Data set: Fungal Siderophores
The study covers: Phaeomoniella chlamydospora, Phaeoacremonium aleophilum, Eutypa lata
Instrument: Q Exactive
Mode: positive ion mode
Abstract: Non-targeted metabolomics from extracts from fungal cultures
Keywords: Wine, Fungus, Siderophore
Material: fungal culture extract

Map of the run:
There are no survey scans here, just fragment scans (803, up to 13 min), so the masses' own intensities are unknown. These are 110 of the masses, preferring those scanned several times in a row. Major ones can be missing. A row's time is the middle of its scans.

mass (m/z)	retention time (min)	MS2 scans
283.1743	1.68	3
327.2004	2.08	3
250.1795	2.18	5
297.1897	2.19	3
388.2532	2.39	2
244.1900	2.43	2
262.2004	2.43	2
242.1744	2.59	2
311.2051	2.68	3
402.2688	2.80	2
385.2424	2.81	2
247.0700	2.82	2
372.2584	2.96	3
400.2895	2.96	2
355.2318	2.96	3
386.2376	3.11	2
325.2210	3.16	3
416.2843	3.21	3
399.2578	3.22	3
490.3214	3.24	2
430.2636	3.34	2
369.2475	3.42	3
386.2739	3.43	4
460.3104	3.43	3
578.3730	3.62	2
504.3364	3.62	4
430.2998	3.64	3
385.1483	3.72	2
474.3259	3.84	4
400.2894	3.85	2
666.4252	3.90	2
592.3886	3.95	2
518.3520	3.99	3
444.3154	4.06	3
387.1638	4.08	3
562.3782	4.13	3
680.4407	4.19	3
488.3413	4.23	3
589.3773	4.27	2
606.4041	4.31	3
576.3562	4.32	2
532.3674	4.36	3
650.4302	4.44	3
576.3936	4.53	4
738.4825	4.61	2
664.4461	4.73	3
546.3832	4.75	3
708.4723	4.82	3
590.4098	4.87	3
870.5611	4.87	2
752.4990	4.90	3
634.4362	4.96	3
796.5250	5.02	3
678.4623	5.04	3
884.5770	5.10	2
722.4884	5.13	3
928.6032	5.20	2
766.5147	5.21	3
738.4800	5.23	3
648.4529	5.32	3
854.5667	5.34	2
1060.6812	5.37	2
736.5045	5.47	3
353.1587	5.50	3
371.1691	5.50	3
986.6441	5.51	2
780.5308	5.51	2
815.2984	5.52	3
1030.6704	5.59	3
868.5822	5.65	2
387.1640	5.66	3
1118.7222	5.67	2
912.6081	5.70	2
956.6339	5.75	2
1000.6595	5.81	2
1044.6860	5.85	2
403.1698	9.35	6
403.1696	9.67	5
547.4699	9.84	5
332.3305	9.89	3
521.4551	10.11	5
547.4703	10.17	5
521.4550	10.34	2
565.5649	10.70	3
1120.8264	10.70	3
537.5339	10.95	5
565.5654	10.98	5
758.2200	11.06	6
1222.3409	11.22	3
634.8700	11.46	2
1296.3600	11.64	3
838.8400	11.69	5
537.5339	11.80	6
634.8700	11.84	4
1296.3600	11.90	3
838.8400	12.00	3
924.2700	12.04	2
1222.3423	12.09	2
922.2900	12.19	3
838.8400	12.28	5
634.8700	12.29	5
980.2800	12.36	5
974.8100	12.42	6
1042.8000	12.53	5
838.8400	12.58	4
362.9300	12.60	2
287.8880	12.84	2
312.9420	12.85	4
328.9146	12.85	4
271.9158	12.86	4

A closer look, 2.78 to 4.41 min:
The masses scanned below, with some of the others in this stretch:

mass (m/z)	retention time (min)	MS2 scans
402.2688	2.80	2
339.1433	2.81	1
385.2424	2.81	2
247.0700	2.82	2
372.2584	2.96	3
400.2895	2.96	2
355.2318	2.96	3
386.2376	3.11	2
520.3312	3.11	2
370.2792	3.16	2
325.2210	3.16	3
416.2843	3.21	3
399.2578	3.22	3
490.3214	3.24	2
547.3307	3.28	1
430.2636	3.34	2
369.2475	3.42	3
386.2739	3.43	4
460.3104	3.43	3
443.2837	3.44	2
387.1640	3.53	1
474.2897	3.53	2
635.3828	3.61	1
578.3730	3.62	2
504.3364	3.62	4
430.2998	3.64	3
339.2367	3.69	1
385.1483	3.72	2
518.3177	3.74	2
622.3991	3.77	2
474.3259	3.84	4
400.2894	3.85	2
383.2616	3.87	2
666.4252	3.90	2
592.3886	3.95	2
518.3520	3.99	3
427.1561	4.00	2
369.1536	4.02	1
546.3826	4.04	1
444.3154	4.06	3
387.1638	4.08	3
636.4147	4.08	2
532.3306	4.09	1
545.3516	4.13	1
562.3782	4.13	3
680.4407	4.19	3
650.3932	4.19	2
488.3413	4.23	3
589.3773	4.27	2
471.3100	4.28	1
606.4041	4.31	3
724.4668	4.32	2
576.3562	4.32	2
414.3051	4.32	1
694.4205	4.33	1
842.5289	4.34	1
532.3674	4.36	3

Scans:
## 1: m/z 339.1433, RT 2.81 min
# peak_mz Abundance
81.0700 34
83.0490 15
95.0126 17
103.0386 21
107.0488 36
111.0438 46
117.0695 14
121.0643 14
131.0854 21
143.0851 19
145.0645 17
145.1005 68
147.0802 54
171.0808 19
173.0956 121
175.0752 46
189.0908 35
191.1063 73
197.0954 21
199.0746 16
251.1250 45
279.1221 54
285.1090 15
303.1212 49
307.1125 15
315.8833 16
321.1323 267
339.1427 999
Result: Best ion formula, uncertain: C17H23O7+.
Fragment ions: 339.1427: C17H23O7+ (precursor); 321.1323: C17H21O6+ loss of H2O; 303.1212: C17H19O5+ loss of 2 H2O; 285.1090: C17H17O4+ loss of 3 H2O; 279.1221: C15H19O5+ loss of C2H4O2; 251.1250: C14H19O4+ loss of C3H4O3; 197.0954: C14H13O+; 191.1063: C12H15O2+ loss of C5H8O5; 189.0908: C12H13O2+ loss of C5H10O5; 175.0752: C11H11O2+ loss of C6H12O5; 173.0956: C12H13O+ loss of C5H10O6; 171.0808: C12H11O+ loss of C5H12O6; 147.0802: C10H11O+ loss of C7H12O6; 145.1005: C11H13+ loss of C6H10O7; 145.0645: C10H9O+ loss of C7H14O6; 143.0851: C11H11+ loss of C6H12O7; 131.0854: C10H11+; 121.0643: C8H9O+; 117.0695: C9H9+; 111.0438: C6H7O2+; 107.0488: C7H7O+; 103.0386: C4H7O3+; 95.0126: C5H3O2+; 83.0490: C5H7O+; 81.0700: C6H9+

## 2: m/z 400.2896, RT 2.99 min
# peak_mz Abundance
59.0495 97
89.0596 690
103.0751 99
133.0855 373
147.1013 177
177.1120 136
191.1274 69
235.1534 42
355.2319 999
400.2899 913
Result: Best ion formula, uncertain: C18H42NO8+.
Fragment ions: 400.2899: C18H42NO8+ (precursor); 355.2319: C16H35O8+ loss of C2H7N; 191.1274: C9H19O4+; 147.1013: C7H15O3+; 103.0751: C5H11O2+; 89.0596: C4H9O2+; 59.0495: C3H7O+

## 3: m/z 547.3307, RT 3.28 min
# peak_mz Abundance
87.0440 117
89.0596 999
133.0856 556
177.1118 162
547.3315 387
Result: Likely dodecaethylene glycol, OCCOCCOCCOCCOCCOCCOCCOCCOCCOCCOCCOCCO (C24H50O13, [M+H]+). Likely class: Organooxygen compounds.
Possible structures for C24H50O13 [M+H]+ (probability): 0.84 dodecaethylene glycol, OCCOCCOCCOCCOCCOCCOCCOCCOCCOCCOCCOCCO; 0.16 not listed
Fragment ions: 547.3315: C24H51O13+ (precursor); 89.0596: C4H9O2+ (piece *CCOCCO); 87.0440: C4H7O2+

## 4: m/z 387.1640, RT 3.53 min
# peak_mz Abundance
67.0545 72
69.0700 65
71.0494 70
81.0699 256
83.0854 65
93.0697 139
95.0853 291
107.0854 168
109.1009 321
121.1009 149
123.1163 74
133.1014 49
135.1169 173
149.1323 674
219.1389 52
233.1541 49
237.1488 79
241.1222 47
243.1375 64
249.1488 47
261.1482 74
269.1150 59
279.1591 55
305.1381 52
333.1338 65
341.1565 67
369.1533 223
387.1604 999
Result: Ion C18H27O9+, likely [M+H]+ of C18H26O9; structure open.
Fragment ions: 387.1604: C18H27O9+ (precursor); 369.1533: C18H25O8+ loss of H2O; 341.1565: C17H25O7+ loss of CH2O2; 333.1338: C18H21O6+ loss of 3 H2O; 305.1381: C17H21O5+; 279.1591: C16H23O4+ loss of C2H4O5; 269.1150: C17H17O3+; 261.1482: C16H21O3+ loss of C2H6O6; 249.1488: C15H21O3+ loss of C3H6O6; 243.1375: C16H19O2+; 241.1222: C16H17O2+; 237.1488: C14H21O3+ loss of C4H6O6; 233.1541: C15H21O2+ loss of C3H6O7; 219.1389: C14H19O2+ loss of C4H8O7; 149.1323: C11H17+; 135.1169: C10H15+; 123.1163: C9H15+; 121.1009: C9H13+; 109.1009: C8H13+; 107.0854: C8H11+; 95.0853: C7H11+; 93.0697: C7H9+; 83.0854: C6H11+; 81.0699: C6H9+; 71.0494: C4H7O+; 69.0700: C5H9+; 67.0545: C5H7+

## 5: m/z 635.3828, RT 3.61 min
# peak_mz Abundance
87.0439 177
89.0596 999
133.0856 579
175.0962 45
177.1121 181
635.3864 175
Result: Likely HO-PEG14-OH, OCCOCCOCCOCCOCCOCCOCCOCCOCCOCCOCCOCCOCCOCCO (C28H58O15, [M+H]+). Likely class: Organooxygen compounds. A better scan would help confirm this.
Possible structures for C28H58O15 [M+H]+ (probability): 0.77 HO-PEG14-OH, OCCOCCOCCOCCOCCOCCOCCOCCOCCOCCOCCOCCOCCOCCO; 0.23 not listed
Fragment ions: 635.3864: C28H59O15+ (precursor); 175.0962: C8H15O4+; 89.0596: C4H9O2+ (piece *CCOCCO); 87.0439: C4H7O2+

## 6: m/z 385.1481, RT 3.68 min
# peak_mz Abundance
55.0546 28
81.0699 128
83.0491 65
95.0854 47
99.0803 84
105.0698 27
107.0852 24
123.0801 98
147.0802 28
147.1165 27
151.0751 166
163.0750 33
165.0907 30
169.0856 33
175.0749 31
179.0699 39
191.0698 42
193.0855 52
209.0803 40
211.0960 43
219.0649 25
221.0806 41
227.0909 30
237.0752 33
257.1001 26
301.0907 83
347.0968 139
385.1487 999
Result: Best ion formula, uncertain: C18H25O9+.
Fragment ions: 385.1487: C18H25O9+ (precursor); 301.0907: C13H17O8+ loss of C5H8O; 257.1001: C12H17O6+ loss of C6H8O3; 237.0752: C12H13O5+ loss of C6H12O4; 227.0909: C11H15O5+ loss of C7H10O4; 221.0806: C12H13O4+ loss of C6H12O5; 219.0649: C12H11O4+ loss of C6H14O5; 211.0960: C11H15O4+ loss of C7H10O5; 209.0803: C11H13O4+ loss of C7H12O5; 193.0855: C11H13O3+ loss of C7H12O6; 191.0698: C11H11O3+ loss of C7H14O6; 179.0699: C10H11O3+; 175.0749: C11H11O2+; 169.0856: C9H13O3+; 165.0907: C10H13O2+; 163.0750: C10H11O2+; 151.0751: C9H11O2+; 147.1165: C11H15+; 147.0802: C10H11O+; 123.0801: C8H11O+; 107.0852: C8H11+; 105.0698: C8H9+; 99.0803: C6H11O+; 95.0854: C7H11+; 83.0491: C5H7O+; 81.0699: C6H9+; 55.0546: C4H7+

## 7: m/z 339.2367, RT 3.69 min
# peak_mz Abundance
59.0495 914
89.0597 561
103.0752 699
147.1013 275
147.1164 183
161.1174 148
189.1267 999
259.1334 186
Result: Ion C16H35O7+, likely [M+H]+ of C16H34O7; structure open. Likely class: Organooxygen compounds.
Fragment ions: 161.1174: C8H17O3+ loss of C8H18O4; 147.1164: C11H15+; 147.1013: C7H15O3+ loss of C9H20O4; 103.0752: C5H11O2+; 89.0597: C4H9O2+; 59.0495: C3H7O+

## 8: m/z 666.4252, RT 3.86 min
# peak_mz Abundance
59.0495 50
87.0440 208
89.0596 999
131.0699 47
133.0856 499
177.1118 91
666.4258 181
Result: Ion C29H64NO15+, likely [M+NH4]+ of C29H60O15; structure open. Likely class: Organooxygen compounds.
Possible structures for C29H60O15 [M+NH4]+ (probability): 0.16 COCCOCCOCCOCCOCCOCCOCCOCCOCCOCCOCCOCCOCCOCCO; 0.06 OCCOCCOCCOCCOCCOCCOCCCOCCOCCOCCOCCOCCOCCOCCO (in silico); 0.78 not listed
Fragment ions: 666.4258: C29H64NO15+ (precursor); 131.0699: C6H11O3+; 89.0596: C4H9O2+; 87.0440: C4H7O2+; 59.0495: C3H7O+

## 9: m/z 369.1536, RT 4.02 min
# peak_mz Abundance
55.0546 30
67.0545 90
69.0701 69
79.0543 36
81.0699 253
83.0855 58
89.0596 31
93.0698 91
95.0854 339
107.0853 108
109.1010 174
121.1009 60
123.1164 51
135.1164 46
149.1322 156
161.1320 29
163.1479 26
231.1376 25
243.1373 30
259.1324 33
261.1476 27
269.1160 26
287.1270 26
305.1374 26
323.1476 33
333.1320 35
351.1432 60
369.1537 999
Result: Best ion formula, uncertain: C18H25O8+. Another ion of the same compound would help confirm this.
Fragment ions: 369.1537: C18H25O8+ (precursor); 351.1432: C18H23O7+ loss of H2O; 333.1320: C18H21O6+ loss of 2 H2O; 323.1476: C17H23O6+ loss of CH2O2; 305.1374: C17H21O5+ loss of CH2O2 + H2O; 287.1270: C17H19O4+; 269.1160: C17H17O3+; 261.1476: C16H21O3+ loss of C2H4O5; 259.1324: C16H19O3+ loss of C2H6O5; 243.1373: C16H19O2+ loss of C2H6O6; 231.1376: C15H19O2+ loss of C3H6O6; 163.1479: C12H19+; 161.1320: C12H17+; 149.1322: C11H17+; 135.1164: C10H15+; 123.1164: C9H15+; 121.1009: C9H13+; 109.1010: C8H13+; 107.0853: C8H11+; 95.0854: C7H11+; 93.0698: C7H9+; 89.0596: C4H9O2+; 83.0855: C6H11+; 81.0699: C6H9+; 79.0543: C6H7+; 69.0701: C5H9+; 67.0545: C5H7+; 55.0546: C4H7+

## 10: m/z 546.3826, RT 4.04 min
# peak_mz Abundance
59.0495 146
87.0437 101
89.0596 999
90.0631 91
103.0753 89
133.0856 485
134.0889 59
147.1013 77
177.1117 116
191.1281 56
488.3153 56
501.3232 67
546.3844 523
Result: Ion C25H56NO11+, likely [M+NH4]+ of C25H52O11; structure open. Likely class: Organooxygen compounds.
Possible structures for C25H52O11 [M+NH4]+ (probability): 0.11 CC(CO)OCC(C)OCC(C)OCC(C)OCC(C)OCCOCCOCCOCCOCCO (in silico); 0.05 CC(O)COC(C)COC(C)COC(C)COC(C)COCCOCCOCCOCCOCCO (in silico); 0.84 not listed
Fragment ions: 546.3844: C25H56NO11+ (precursor); 501.3232: C23H49O11+ loss of C2H7N; 191.1281: C9H19O4+; 147.1013: C7H15O3+; 103.0753: C5H11O2+; 89.0596: C4H9O2+; 87.0437: C4H7O2+; 59.0495: C3H7O+

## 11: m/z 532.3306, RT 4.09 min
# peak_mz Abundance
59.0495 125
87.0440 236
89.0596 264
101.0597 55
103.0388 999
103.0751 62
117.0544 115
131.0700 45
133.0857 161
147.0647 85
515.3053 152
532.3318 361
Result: Ion C23H50NO12+, likely [M+NH4]+ of C23H46O12; structure open. Likely class: Carboxylic acids and derivatives.
Fragment ions: 532.3318: C23H50NO12+ (precursor); 515.3053: C23H47O12+ loss of NH3; 147.0647: C6H11O4+; 131.0700: C6H11O3+; 117.0544: C5H9O3+; 103.0751: C5H11O2+; 103.0388: C4H7O3+; 101.0597: C5H9O2+; 89.0596: C4H9O2+; 87.0440: C4H7O2+; 59.0495: C3H7O+

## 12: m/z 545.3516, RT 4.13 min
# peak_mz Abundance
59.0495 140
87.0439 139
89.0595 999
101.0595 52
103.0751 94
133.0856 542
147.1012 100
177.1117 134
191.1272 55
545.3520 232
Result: The ion is C25H53O12+. Likely class: Organooxygen compounds.
Fragment ions: 545.3520: C25H53O12+ (precursor); 191.1272: C9H19O4+; 147.1012: C7H15O3+; 103.0751: C5H11O2+; 101.0595: C5H9O2+; 89.0595: C4H9O2+; 87.0439: C4H7O2+; 59.0495: C3H7O+

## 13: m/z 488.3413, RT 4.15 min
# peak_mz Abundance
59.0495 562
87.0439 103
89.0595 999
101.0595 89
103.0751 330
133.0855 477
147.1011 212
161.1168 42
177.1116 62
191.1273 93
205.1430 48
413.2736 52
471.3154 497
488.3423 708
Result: Ion C22H50NO10+, likely [M+NH4]+ of C22H46O10; structure open. Likely class: Organooxygen compounds.
Possible structures for C22H46O10 [M+NH4]+ (probability): 0.28 CCCOCCOCCOCCOCCOCCOCCOCCOCCOCCOC; 0.11 COCCOCCOCCOCCOCCOCCOCCOCCOCCOC(C)C; 0.61 not listed
Fragment ions: 488.3423: C22H50NO10+ (precursor); 471.3154: C22H47O10+ loss of NH3; 413.2736: C19H41O9+ loss of C3H9NO; 205.1430: C10H21O4+; 191.1273: C9H19O4+; 161.1168: C8H17O3+; 147.1011: C7H15O3+; 103.0751: C5H11O2+; 101.0595: C5H9O2+; 89.0595: C4H9O2+; 87.0439: C4H7O2+; 59.0495: C3H7O+

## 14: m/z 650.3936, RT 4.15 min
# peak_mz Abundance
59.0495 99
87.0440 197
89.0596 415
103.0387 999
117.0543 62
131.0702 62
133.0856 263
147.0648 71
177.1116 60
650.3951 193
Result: Ion C28H60NO15+, likely [M+NH4]+ of C28H56O15; structure open.
Possible structures for C28H56O15 [M+NH4]+ (probability): 0.06 CCOC(=O)COCCOCCOCCOCCOCCOCCOCCOCCOCCOCCOCCOCCO (in silico); 0.04 COC(=O)CCOCCOCCOCCOCCOCCOCCOCCOCCOCCOCCOCCOCCO; 0.90 not listed
Fragment ions: 650.3951: C28H60NO15+ (precursor); 147.0648: C6H11O4+; 131.0702: C6H11O3+; 117.0543: C5H9O3+; 103.0387: C4H7O3+; 89.0596: C4H9O2+; 87.0440: C4H7O2+; 59.0495: C3H7O+

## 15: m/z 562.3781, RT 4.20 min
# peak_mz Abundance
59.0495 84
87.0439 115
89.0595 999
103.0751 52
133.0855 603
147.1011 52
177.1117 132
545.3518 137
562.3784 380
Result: Ion C25H56NO12+, likely [M+NH4]+ of C25H52O12; structure open.
Possible structures for C25H52O12 [M+NH4]+ (probability): 0.06 CC(C)OCCOCCOCCOCCOCCOCCOCCOCCOCCOCCOCCO; 0.05 CCOCCOCCOCCOCCOCCOCCOCCOCCOCCOCCOCCOC; 0.04 CC(COCCOCCOCCOCCOCCO)OCC(C)OCC(C)OCCOCCOCCO (in silico); 0.85 not listed
Fragment ions: 562.3784: C25H56NO12+ (precursor); 545.3518: C25H53O12+ loss of NH3; 147.1011: C7H15O3+; 103.0751: C5H11O2+; 89.0595: C4H9O2+; 87.0439: C4H7O2+; 59.0495: C3H7O+

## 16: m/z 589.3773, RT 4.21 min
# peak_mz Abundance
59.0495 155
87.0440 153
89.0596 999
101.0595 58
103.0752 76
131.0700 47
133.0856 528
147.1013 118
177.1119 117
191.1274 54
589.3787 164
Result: The ion is C27H57O13+. Likely class: Organooxygen compounds.
Fragment ions: 589.3787: C27H57O13+ (precursor); 191.1274: C9H19O4+; 147.1013: C7H15O3+; 131.0700: C6H11O3+; 103.0752: C5H11O2+; 101.0595: C5H9O2+; 89.0596: C4H9O2+; 87.0440: C4H7O2+; 59.0495: C3H7O+

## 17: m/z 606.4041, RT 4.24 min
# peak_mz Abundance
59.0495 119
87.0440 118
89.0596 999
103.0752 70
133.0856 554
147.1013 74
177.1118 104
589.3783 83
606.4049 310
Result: Ion C27H60NO13+, likely [M+NH4]+ of C27H56O13; structure open. Likely class: Organooxygen compounds.
Fragment ions: 606.4049: C27H60NO13+ (precursor); 589.3783: C27H57O13+ loss of NH3; 147.1013: C7H15O3+; 103.0752: C5H11O2+; 89.0596: C4H9O2+; 87.0440: C4H7O2+; 59.0495: C3H7O+

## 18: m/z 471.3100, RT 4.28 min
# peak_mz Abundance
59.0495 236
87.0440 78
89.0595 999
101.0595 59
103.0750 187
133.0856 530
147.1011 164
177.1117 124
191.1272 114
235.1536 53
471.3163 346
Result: Small ions: 89.0595 C4H9O2+, 87.0440 C4H7O2+, 59.0495 C3H7O+. No formula scored well. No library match.

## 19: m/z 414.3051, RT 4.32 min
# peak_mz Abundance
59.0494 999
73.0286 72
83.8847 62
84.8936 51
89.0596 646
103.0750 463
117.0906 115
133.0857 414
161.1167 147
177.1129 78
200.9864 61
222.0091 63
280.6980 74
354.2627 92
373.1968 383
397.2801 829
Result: Ion C19H44NO8+, likely [M+NH4]+ of C19H40O8; structure open. Likely class: Organooxygen compounds.
Fragment ions: 397.2801: C19H41O8+ loss of NH3; 161.1167: C8H17O3+; 117.0906: C6H13O2+; 103.0750: C5H11O2+; 89.0596: C4H9O2+; 73.0286: C3H5O2+; 59.0494: C3H7O+

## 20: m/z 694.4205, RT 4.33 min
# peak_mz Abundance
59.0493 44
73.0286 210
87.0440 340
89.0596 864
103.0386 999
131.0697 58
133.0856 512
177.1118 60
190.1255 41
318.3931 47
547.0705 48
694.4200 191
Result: Ion C30H64NO16+, likely [M+NH4]+ of C30H60O16; structure open. Likely class: Carboxylic acids and derivatives.
Possible structures for C30H60O16 [M+NH4]+ (probability): 0.11 CCOC(=O)COCCOCCOCCOCCOCCOCCOCCOCCOCCOCCOCCOCCOCCO (in silico); 0.04 COCCOCCOCCOCCOCCOCCOCCOCCOCCOCCOCCOCCOCCOCC(=O)OC; 0.85 not listed
Fragment ions: 694.4200: C30H64NO16+ (precursor); 131.0697: C6H11O3+; 103.0386: C4H7O3+; 89.0596: C4H9O2+; 87.0440: C4H7O2+; 73.0286: C3H5O2+; 59.0493: C3H7O+

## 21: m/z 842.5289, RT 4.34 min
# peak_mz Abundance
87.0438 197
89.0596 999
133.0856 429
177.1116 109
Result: Best ion formula, uncertain: C37H80NO19+.
Fragment ions: 89.0596: C4H9O2+; 87.0438: C4H7O2+

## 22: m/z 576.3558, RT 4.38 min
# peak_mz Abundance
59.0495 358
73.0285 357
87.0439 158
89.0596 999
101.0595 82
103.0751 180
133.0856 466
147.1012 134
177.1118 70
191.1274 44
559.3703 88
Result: Ion C25H54NO13+, likely [M+NH4]+ of C25H50O13; structure open. A better scan would help confirm this.
Fragment ions: 191.1274: C9H19O4+; 147.1012: C7H15O3+; 103.0751: C5H11O2+; 101.0595: C5H9O2+; 89.0596: C4H9O2+; 87.0439: C4H7O2+; 73.0285: C3H5O2+; 59.0495: C3H7O+

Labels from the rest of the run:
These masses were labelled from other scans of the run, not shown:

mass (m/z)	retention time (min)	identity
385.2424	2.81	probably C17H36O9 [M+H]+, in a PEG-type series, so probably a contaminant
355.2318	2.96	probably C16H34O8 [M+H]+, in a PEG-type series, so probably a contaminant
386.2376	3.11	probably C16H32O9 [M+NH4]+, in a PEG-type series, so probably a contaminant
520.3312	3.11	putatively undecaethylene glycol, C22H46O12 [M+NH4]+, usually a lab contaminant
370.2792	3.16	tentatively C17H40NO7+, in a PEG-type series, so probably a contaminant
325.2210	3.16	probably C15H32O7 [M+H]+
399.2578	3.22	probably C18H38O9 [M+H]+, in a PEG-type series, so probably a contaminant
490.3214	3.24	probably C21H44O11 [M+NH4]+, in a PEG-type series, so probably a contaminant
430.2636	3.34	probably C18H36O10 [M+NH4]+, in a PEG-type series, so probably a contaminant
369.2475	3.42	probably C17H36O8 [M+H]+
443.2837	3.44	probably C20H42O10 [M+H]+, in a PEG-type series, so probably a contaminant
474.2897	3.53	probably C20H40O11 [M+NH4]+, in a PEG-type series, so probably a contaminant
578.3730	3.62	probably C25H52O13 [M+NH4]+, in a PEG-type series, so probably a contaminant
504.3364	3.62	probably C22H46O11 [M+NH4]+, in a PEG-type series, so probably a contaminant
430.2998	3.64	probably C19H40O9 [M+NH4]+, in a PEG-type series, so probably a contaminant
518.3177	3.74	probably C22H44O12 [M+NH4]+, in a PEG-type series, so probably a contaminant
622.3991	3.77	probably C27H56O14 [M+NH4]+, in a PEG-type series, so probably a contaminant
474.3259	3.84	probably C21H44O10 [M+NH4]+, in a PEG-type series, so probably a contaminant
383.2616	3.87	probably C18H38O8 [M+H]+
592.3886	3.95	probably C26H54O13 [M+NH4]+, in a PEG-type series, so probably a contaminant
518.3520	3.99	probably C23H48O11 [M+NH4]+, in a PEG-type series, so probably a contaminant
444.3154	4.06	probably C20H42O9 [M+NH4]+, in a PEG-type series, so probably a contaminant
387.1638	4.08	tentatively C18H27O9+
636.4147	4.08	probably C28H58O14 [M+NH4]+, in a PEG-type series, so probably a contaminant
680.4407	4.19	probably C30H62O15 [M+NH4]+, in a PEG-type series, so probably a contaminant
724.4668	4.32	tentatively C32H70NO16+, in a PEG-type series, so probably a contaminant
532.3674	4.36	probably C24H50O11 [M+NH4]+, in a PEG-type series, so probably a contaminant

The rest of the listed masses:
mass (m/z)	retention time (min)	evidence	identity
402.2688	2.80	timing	probably [M+NH4]+ of the molecule that gives 385.2424 (C17H36O9), in a PEG-type series, so probably a contaminant
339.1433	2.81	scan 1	tentatively C17H23O7+
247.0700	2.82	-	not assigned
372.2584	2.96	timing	probably [M+NH4]+ of the molecule that gives 355.2318 (C16H34O8), in a PEG-type series, so probably a contaminant
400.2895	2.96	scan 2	tentatively C18H42NO8+, in a PEG-type series, so probably a contaminant
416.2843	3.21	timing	probably [M+NH4]+ of the molecule that gives 399.2578 (C18H38O9), in a PEG-type series, so probably a contaminant
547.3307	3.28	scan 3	likely dodecaethylene glycol, C24H50O13 [M+H]+, usually a lab contaminant
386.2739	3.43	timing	probably [M+NH4]+ of the molecule that gives 369.2475 (C17H36O8)
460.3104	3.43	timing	probably [M+NH4]+ of the molecule that gives 443.2837 (C20H42O10), in a PEG-type series, so probably a contaminant
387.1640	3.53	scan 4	probably C18H26O9 [M+H]+
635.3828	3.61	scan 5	likely HO-PEG14-OH, C28H58O15 [M+H]+, usually a lab contaminant
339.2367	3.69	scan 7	probably C16H34O7 [M+H]+
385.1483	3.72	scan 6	tentatively C18H25O9+
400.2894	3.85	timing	probably [M+NH4]+ of the molecule that gives 383.2616 (C18H38O8)
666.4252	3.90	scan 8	probably C29H60O15 [M+NH4]+, in a PEG-type series, so probably a contaminant
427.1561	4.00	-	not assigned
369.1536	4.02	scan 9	tentatively C18H25O8+
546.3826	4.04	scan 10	probably C25H52O11 [M+NH4]+, in a PEG-type series, so probably a contaminant
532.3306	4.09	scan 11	probably C23H46O12 [M+NH4]+, in a PEG-type series, so probably a contaminant
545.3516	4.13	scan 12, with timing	probably [M+H]+ of the molecule that gives 562.3782 (C25H52O12), in a PEG-type series, so probably a contaminant
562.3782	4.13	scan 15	probably C25H52O12 [M+NH4]+, in a PEG-type series, so probably a contaminant
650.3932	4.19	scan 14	probably C28H56O15 [M+NH4]+, in a PEG-type series, so probably a contaminant
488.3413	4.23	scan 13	probably C22H46O10 [M+NH4]+, in a PEG-type series, so probably a contaminant
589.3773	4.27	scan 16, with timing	probably [M+H]+ of the molecule that gives 606.4041 (C27H56O13), in a PEG-type series, so probably a contaminant
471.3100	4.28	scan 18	not assigned
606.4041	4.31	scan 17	probably C27H56O13 [M+NH4]+, in a PEG-type series, so probably a contaminant
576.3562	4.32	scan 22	probably C25H50O13 [M+NH4]+, in a PEG-type series, so probably a contaminant
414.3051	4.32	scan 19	probably C19H40O8 [M+NH4]+, in a PEG-type series, so probably a contaminant
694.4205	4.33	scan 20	probably C30H60O16 [M+NH4]+, in a PEG-type series, so probably a contaminant
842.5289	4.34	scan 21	tentatively C37H80NO19+, in a PEG-type series, so probably a contaminant

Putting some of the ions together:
- At 2.81 min, 2 masses probably come from one molecule, C17H36O9, in a PEG-type series, so probably a contaminant: 385.2424 [M+H]+ and 402.2688 [M+NH4]+.
- At 2.96 min, 2 masses probably come from one molecule, C16H34O8, in a PEG-type series, so probably a contaminant: 355.2318 [M+H]+ and 372.2584 [M+NH4]+.
- At 3.22 min, 2 masses probably come from one molecule, C18H38O9, in a PEG-type series, so probably a contaminant: 399.2578 [M+H]+ and 416.2843 [M+NH4]+.
- At 3.42 min, 2 masses probably come from one molecule, C17H36O8: 369.2475 [M+H]+ and 386.2739 [M+NH4]+.
- At 3.44 min, 2 masses probably come from one molecule, C20H42O10, in a PEG-type series, so probably a contaminant: 443.2837 [M+H]+ and 460.3104 [M+NH4]+.
- At 3.87 min, 2 masses probably come from one molecule, C18H38O8: 383.2616 [M+H]+ and 400.2894 [M+NH4]+.
- At 4.13 min, 2 masses probably come from one molecule, C25H52O12, in a PEG-type series, so probably a contaminant: 562.3782 [M+NH4]+ and 545.3516 [M+H]+.
- At 4.31 min, 2 masses probably come from one molecule, C27H56O13, in a PEG-type series, so probably a contaminant: 606.4041 [M+NH4]+ and 589.3773 [M+H]+.